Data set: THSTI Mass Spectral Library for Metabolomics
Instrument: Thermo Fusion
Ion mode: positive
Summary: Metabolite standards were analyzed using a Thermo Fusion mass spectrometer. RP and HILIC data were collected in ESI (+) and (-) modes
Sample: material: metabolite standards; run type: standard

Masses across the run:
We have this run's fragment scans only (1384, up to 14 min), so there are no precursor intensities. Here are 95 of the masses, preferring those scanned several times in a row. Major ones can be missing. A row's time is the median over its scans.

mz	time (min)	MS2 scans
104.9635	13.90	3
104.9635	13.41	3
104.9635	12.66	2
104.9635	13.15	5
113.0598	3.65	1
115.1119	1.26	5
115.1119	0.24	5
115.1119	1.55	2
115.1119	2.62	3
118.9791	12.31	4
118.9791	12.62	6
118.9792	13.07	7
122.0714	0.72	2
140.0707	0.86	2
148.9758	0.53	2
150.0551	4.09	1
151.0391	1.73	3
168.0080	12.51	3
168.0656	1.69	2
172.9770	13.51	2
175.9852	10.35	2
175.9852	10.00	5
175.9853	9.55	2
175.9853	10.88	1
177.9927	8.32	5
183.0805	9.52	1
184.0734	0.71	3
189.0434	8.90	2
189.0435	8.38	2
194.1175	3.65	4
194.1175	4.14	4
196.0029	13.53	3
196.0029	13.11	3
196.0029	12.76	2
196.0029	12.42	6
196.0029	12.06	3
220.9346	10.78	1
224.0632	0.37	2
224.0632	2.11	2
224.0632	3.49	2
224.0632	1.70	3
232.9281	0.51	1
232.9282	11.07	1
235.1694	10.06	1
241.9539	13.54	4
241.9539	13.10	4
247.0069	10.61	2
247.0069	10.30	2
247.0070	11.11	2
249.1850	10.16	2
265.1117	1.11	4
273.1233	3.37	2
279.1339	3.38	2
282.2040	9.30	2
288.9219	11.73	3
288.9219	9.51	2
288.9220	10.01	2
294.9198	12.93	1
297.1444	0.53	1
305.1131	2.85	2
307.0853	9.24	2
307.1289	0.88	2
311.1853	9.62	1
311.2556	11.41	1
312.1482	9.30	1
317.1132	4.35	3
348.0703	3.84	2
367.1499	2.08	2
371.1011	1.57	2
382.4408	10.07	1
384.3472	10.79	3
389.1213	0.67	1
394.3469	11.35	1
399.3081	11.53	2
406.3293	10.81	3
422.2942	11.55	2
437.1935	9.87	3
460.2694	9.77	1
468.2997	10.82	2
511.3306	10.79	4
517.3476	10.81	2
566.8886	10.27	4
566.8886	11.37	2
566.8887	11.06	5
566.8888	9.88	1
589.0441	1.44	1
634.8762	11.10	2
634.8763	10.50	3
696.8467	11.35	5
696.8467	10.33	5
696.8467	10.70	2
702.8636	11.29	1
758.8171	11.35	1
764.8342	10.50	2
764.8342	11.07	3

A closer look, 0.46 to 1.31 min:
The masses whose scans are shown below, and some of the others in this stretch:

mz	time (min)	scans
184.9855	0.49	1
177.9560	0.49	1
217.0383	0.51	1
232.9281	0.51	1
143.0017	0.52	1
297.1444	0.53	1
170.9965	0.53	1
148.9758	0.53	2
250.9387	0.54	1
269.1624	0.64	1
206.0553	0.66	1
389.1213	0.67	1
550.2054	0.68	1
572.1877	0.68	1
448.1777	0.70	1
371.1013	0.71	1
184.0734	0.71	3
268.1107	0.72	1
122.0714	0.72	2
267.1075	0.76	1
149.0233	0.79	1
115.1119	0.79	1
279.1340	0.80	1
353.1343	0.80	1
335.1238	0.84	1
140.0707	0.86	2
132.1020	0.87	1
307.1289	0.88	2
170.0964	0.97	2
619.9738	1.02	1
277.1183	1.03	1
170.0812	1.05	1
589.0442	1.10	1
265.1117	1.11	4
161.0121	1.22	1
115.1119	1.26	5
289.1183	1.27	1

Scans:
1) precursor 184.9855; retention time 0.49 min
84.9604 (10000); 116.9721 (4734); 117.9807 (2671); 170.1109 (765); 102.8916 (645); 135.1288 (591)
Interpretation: Reads as inorganic or metal-containing ion.

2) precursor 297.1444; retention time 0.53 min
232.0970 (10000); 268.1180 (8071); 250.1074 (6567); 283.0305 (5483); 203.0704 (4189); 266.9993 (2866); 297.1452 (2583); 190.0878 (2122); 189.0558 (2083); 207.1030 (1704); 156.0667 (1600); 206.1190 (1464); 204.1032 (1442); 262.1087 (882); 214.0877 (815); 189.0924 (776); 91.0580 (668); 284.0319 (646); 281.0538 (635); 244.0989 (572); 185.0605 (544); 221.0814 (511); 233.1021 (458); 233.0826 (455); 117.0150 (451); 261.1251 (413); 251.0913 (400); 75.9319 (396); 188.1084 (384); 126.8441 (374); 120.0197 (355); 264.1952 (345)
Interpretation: Best ion formula, uncertain: C14H21N2O5+.
Ranked candidates for C14H17NO5 [M+NH4]+:
- C=C1C(O)C2(C(=O)N1OC)C(=CCC)C=CC(=O)C2O 15%
- something else 85%
Peaks:
- 185.0605 = C12H9O2+
- 203.0704 = C12H11O3+
- 221.0814 = C12H13O4+ (C2H8N2O lost)
- 232.0970 = C13H14NO3+
- 250.1074 = C13H16NO4+ (CH5NO lost)
- 251.0913 = C13H15O5+ (CH6N2 lost)
- 268.1180 = C13H18NO5+ (CH3N lost)
- 297.1452 = precursor

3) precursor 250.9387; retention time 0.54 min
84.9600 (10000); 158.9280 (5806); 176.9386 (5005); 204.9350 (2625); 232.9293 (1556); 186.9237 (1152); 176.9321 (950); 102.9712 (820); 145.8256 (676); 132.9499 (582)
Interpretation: Reads as inorganic or metal-containing ion.

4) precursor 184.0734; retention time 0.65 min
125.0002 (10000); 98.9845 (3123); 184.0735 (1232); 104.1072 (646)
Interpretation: The ion is C5H15NO4P+.
Peaks:
- 98.9845 = H4O4P+ (C5H11N lost)
- 104.1072 = C5H14NO+ (HPO3 lost)
- 125.0002 = C2H6O4P+ (C3H9N lost)
- 184.0735 = precursor

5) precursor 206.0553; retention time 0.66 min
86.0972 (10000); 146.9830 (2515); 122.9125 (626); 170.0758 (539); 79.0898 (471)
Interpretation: Tentatively Phosphocholine, C[N+](C)(C)CCOP(=O)([O-])O (C5H14NO4P, [M+Na]+).
Ranked candidates for C5H14NO4P [M+Na]+:
- Phosphocholine, C[N+](C)(C)CCOP(=O)([O-])O 69%
- something else 31%
Peaks:
- 86.0972 = C5H12N+ (H2NaO4P lost)

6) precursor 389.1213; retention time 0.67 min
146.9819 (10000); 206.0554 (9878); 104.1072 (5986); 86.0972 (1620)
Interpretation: Comes out with scan 5, and the two masses fit one molecule, C5H14NO4P, as [M+Na]+ there and [2M+Na]+ here. That would make the ion C10H28N2NaO8P2+.
Peaks:
- 86.0972 = C5H12N+
- 104.1072 = C5H14NO+
- 206.0554 = C5H14NNaO4P+ (C5H14NO4P lost)

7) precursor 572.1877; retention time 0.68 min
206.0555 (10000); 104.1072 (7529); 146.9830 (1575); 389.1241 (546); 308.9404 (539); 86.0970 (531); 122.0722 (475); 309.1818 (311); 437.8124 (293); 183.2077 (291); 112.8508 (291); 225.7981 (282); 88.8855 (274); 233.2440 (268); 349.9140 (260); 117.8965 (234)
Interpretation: By mass alone: 104.1072 C5H14NO+, 86.0970 C5H12N+.

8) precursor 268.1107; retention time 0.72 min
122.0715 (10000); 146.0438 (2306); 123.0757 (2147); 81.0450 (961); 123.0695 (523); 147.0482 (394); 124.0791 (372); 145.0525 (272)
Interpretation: By mass alone: 122.0715 C6H8N3+, 81.0450 C4H5N2+.

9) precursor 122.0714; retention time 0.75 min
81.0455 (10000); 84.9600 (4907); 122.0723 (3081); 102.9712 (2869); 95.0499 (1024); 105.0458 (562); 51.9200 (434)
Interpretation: The ion is C6H8N3+.
Peaks:
- 81.0455 = C4H5N2+ (C2H3N lost)
- 105.0458 = C6H5N2+ (NH3 lost)
- 122.0723 = precursor

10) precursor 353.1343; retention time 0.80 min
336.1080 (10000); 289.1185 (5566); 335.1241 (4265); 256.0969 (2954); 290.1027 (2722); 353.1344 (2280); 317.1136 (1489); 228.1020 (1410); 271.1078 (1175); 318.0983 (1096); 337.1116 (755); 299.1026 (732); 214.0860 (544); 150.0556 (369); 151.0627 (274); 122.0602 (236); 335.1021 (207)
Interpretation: The ion is C16H21N2O7+.
Peaks:
- 214.0860 = C13H12NO2+ (C3H9NO5 lost)
- 228.1020 = C14H14NO2+ (C2H7NO5 lost)
- 256.0969 = C15H14NO3+
- 271.1078 = C15H15N2O3+
- 289.1185 = C15H17N2O4+ (CH2O2 + H2O lost)
- 290.1027 = C15H16NO5+ (CH5NO2 lost)
- 299.1026 = C16H15N2O4+ (3 H2O lost)
- 317.1136 = C16H17N2O5+ (2 H2O lost)
- 318.0983 = C16H16NO6+ (H2O + NH3 lost)
- 335.1241 = C16H19N2O6+ (H2O lost)
- 336.1080 = C16H18NO7+ (NH3 lost)
- 353.1344 = precursor

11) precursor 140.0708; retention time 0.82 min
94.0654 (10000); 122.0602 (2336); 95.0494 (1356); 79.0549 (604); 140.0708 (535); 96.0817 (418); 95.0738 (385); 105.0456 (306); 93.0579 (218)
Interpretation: C7H10NO2+; most likely C7H9NO2 as [M+H]+. No structure assigned.
Peaks:
- 79.0549 = C6H7+ (CH3NO2 lost)
- 94.0654 = C6H8N+ (CH2O2 lost)
- 95.0494 = C6H7O+ (CH3NO lost)
- 96.0817 = C6H10N+ (CO2 lost)
- 122.0602 = C7H8NO+ (H2O lost)
- 140.0708 = precursor

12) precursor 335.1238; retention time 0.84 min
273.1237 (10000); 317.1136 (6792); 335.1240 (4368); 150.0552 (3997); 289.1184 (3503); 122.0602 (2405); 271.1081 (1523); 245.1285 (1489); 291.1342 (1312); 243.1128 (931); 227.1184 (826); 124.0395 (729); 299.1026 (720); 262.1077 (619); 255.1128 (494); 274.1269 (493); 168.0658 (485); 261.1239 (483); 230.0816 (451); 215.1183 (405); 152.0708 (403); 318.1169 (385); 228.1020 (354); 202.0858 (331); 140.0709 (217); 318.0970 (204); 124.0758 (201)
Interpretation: The ion is C16H19N2O6+.
Peaks:
- 122.0602 = C7H8NO+
- 124.0395 = C6H6NO2+
- 150.0552 = C8H8NO2+ (C8H11NO4 lost)
- 152.0708 = C8H10NO2+ (C8H9NO4 lost)
- 168.0658 = C8H10NO3+ (C8H9NO3 lost)
- 215.1183 = C13H15N2O+ (C3H4O5 lost)
- 227.1184 = C14H15N2O+ (C2H4O5 lost)
- 230.0816 = C13H12NO3+ (C3H7NO3 lost)
- 243.1128 = C14H15N2O2+ (C2H4O4 lost)
- 245.1285 = C14H17N2O2+ (C2H2O4 lost)
- 255.1128 = C15H15N2O2+ (CH4O4 lost)
- 261.1239 = C14H17N2O3+ (C2H2O3 lost)
- 262.1077 = C14H16NO4+ (C2H3NO2 lost)
- 271.1081 = C15H15N2O3+ (CH2O2 + H2O lost)
- 273.1237 = C15H17N2O3+ (CH2O3 lost)
- 289.1184 = C15H17N2O4+ (CH2O2 lost)
- 291.1342 = C15H19N2O4+ (CO2 lost)
- 299.1026 = C16H15N2O4+ (2 H2O lost)
- 317.1136 = C16H17N2O5+ (H2O lost)
- 335.1240 = precursor

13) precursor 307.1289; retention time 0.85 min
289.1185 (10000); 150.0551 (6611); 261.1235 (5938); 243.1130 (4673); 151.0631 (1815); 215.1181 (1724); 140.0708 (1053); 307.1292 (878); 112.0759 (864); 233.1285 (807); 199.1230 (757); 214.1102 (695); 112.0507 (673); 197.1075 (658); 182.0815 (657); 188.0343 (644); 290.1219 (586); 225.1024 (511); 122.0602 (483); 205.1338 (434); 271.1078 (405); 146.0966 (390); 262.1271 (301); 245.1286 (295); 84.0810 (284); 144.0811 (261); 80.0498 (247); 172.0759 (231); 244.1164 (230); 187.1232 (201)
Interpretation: C15H19N2O5+; most likely C15H18N2O5 as [M+H]+. No structure assigned.
Peaks:
- 112.0759 = C6H10NO+ (C9H9NO4 lost)
- 122.0602 = C7H8NO+ (C8H11NO4 lost)
- 140.0708 = C7H10NO2+ (C8H9NO3 lost)
- 150.0551 = C8H8NO2+ (C7H11NO3 lost)
- 151.0631 = C8H9NO2+•
- 182.0815 = C9H12NO3+ (C6H7NO2 lost)
- 188.0343 = C10H6NO3+ (C5H13NO2 lost)
- 197.1075 = C13H13N2+ (C2H6O5 lost)
- 199.1230 = C13H15N2+ (C2H4O5 lost)
- 205.1338 = C12H17N2O+ (C3H2O4 lost)
- 215.1181 = C13H15N2O+ (C2H4O4 lost)
- 225.1024 = C14H13N2O+
- 233.1285 = C13H17N2O2+ (C2H2O3 lost)
- 243.1130 = C14H15N2O2+ (CH2O2 + H2O lost)
- 261.1235 = C14H17N2O3+ (CH2O2 lost)
- 271.1078 = C15H15N2O3+ (2 H2O lost)
- 289.1185 = C15H17N2O4+ (H2O lost)
- 307.1292 = precursor

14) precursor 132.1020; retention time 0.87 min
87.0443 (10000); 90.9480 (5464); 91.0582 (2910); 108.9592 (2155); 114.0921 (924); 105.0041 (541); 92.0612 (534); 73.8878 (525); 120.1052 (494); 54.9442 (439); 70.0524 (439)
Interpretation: The ion is C6H14NO2+. Much of the strong signal is not assigned to this ion.

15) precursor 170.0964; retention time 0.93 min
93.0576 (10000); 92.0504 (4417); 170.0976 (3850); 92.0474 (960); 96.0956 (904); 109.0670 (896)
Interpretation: The ion is C12H12N+. Class: Benzene and substituted derivatives. This scan alone may not settle the call.
Peaks:
- 92.0504 = C6H6N+ (C6H6 lost)
- 93.0576 = C6H7N+•
- 170.0976 = precursor

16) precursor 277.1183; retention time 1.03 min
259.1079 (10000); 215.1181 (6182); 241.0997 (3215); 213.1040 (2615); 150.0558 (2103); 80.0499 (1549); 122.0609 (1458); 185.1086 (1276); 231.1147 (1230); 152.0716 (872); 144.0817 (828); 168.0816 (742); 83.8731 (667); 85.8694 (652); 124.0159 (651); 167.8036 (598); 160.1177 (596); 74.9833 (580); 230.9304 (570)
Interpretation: C14H17N2O4+; most likely C14H16N2O4 as [M+H]+. No structure assigned.
Peaks:
- 80.0499 = C5H6N+ (C9H11NO4 lost)
- 122.0609 = C7H8NO+ (C7H9NO3 lost)
- 144.0817 = C10H10N+ (C4H7NO4 lost)
- 150.0558 = C8H8NO2+ (C6H9NO2 lost)
- 152.0716 = C8H10NO2+ (C6H7NO2 lost)
- 168.0816 = C12H10N+ (C2H7NO4 lost)
- 215.1181 = C13H15N2O+ (CH2O3 lost)
- 259.1079 = C14H15N2O3+ (H2O lost)

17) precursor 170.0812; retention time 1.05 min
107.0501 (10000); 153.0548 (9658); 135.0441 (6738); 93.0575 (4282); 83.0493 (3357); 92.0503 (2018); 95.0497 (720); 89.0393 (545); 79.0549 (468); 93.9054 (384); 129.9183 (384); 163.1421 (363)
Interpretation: Tentatively 6-hydroxydopamine, NCCc1cc(O)c(O)cc1O (C8H11NO3, [M+H]+). Class: Phenols.
Ranked candidates for C8H11NO3 [M+H]+:
- 6-hydroxydopamine, NCCc1cc(O)c(O)cc1O 50%
- Norepinephrine, NCC(O)c1ccc(O)c(O)c1 3%
- something else 47%
Peaks:
- 79.0549 = C6H7+ (C2H5NO3 lost)
- 83.0493 = C5H7O+ (C3H5NO2 lost)
- 89.0393 = C7H5+
- 92.0503 = C6H6N+ (C2H6O3 lost)
- 93.0575 = C6H7N+•
- 95.0497 = C6H7O+ (C2H5NO2 lost)
- 107.0501 = C7H7O+ (CH5NO2 lost)
- 135.0441 = C8H7O2+ (H2O + NH3 lost)
- 153.0548 = C8H9O3+ (NH3 lost)

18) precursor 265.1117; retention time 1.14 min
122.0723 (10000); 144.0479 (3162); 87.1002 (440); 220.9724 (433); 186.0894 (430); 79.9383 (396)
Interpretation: Best ion formula, uncertain: C12H17N4OS+. Class: Diazines.
Peaks:
- 144.0479 = C6H10NOS+ (C6H7N3 lost)

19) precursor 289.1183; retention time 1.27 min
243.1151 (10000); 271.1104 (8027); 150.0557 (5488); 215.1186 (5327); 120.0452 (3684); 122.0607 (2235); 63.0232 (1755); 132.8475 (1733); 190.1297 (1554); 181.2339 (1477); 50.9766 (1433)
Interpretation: C15H17N2O4+; most likely C15H16N2O4 as [M+H]+. No structure assigned.

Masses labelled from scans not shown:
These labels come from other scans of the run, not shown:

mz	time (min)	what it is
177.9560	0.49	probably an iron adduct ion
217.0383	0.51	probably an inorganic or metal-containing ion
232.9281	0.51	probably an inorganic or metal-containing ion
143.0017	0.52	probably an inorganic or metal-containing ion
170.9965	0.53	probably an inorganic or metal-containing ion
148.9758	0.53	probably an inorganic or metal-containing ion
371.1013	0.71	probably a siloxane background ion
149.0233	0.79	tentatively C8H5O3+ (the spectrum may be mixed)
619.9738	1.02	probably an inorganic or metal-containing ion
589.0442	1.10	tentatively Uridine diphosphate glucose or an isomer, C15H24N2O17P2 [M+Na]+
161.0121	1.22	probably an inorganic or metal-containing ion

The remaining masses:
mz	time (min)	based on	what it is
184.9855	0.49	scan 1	probably an inorganic or metal-containing ion
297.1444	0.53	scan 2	tentatively C14H21N2O5+
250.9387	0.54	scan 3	probably an inorganic or metal-containing ion
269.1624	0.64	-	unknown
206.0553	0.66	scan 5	tentatively Phosphocholine, C5H14NO4P [M+Na]+
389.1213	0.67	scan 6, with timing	probably [2M+Na]+ of the molecule that gives 206.0553 (tentatively Phosphocholine)
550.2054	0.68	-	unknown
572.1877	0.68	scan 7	unknown
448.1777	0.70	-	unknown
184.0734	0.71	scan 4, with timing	probably [M+H]+ of the molecule that gives 206.0553 (tentatively Phosphocholine)
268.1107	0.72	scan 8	unknown
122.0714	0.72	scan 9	C6H8N3+
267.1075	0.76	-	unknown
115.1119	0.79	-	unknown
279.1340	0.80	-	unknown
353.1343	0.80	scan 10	C16H21N2O7+
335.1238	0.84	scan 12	C16H19N2O6+
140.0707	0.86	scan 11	probably C7H9NO2 [M+H]+
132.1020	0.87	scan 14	probably C6H14NO2+ (the spectrum may be mixed)
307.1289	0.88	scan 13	probably C15H18N2O5 [M+H]+
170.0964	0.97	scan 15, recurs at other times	probably C12H12N+ (perhaps background, or a peak's tail)
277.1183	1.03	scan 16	probably C14H16N2O4 [M+H]+
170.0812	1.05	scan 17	tentatively 6-hydroxydopamine, C8H11NO3 [M+H]+
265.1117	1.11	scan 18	tentatively C12H17N4OS+
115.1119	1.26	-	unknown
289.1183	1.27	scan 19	probably C15H16N2O4 [M+H]+

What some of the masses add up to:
- At 0.66 min, 3 masses probably come from one molecule, tentatively Phosphocholine (C5H14NO4P): 206.0553 [M+Na]+, 184.0734 [M+H]+ and 389.1213 [2M+Na]+.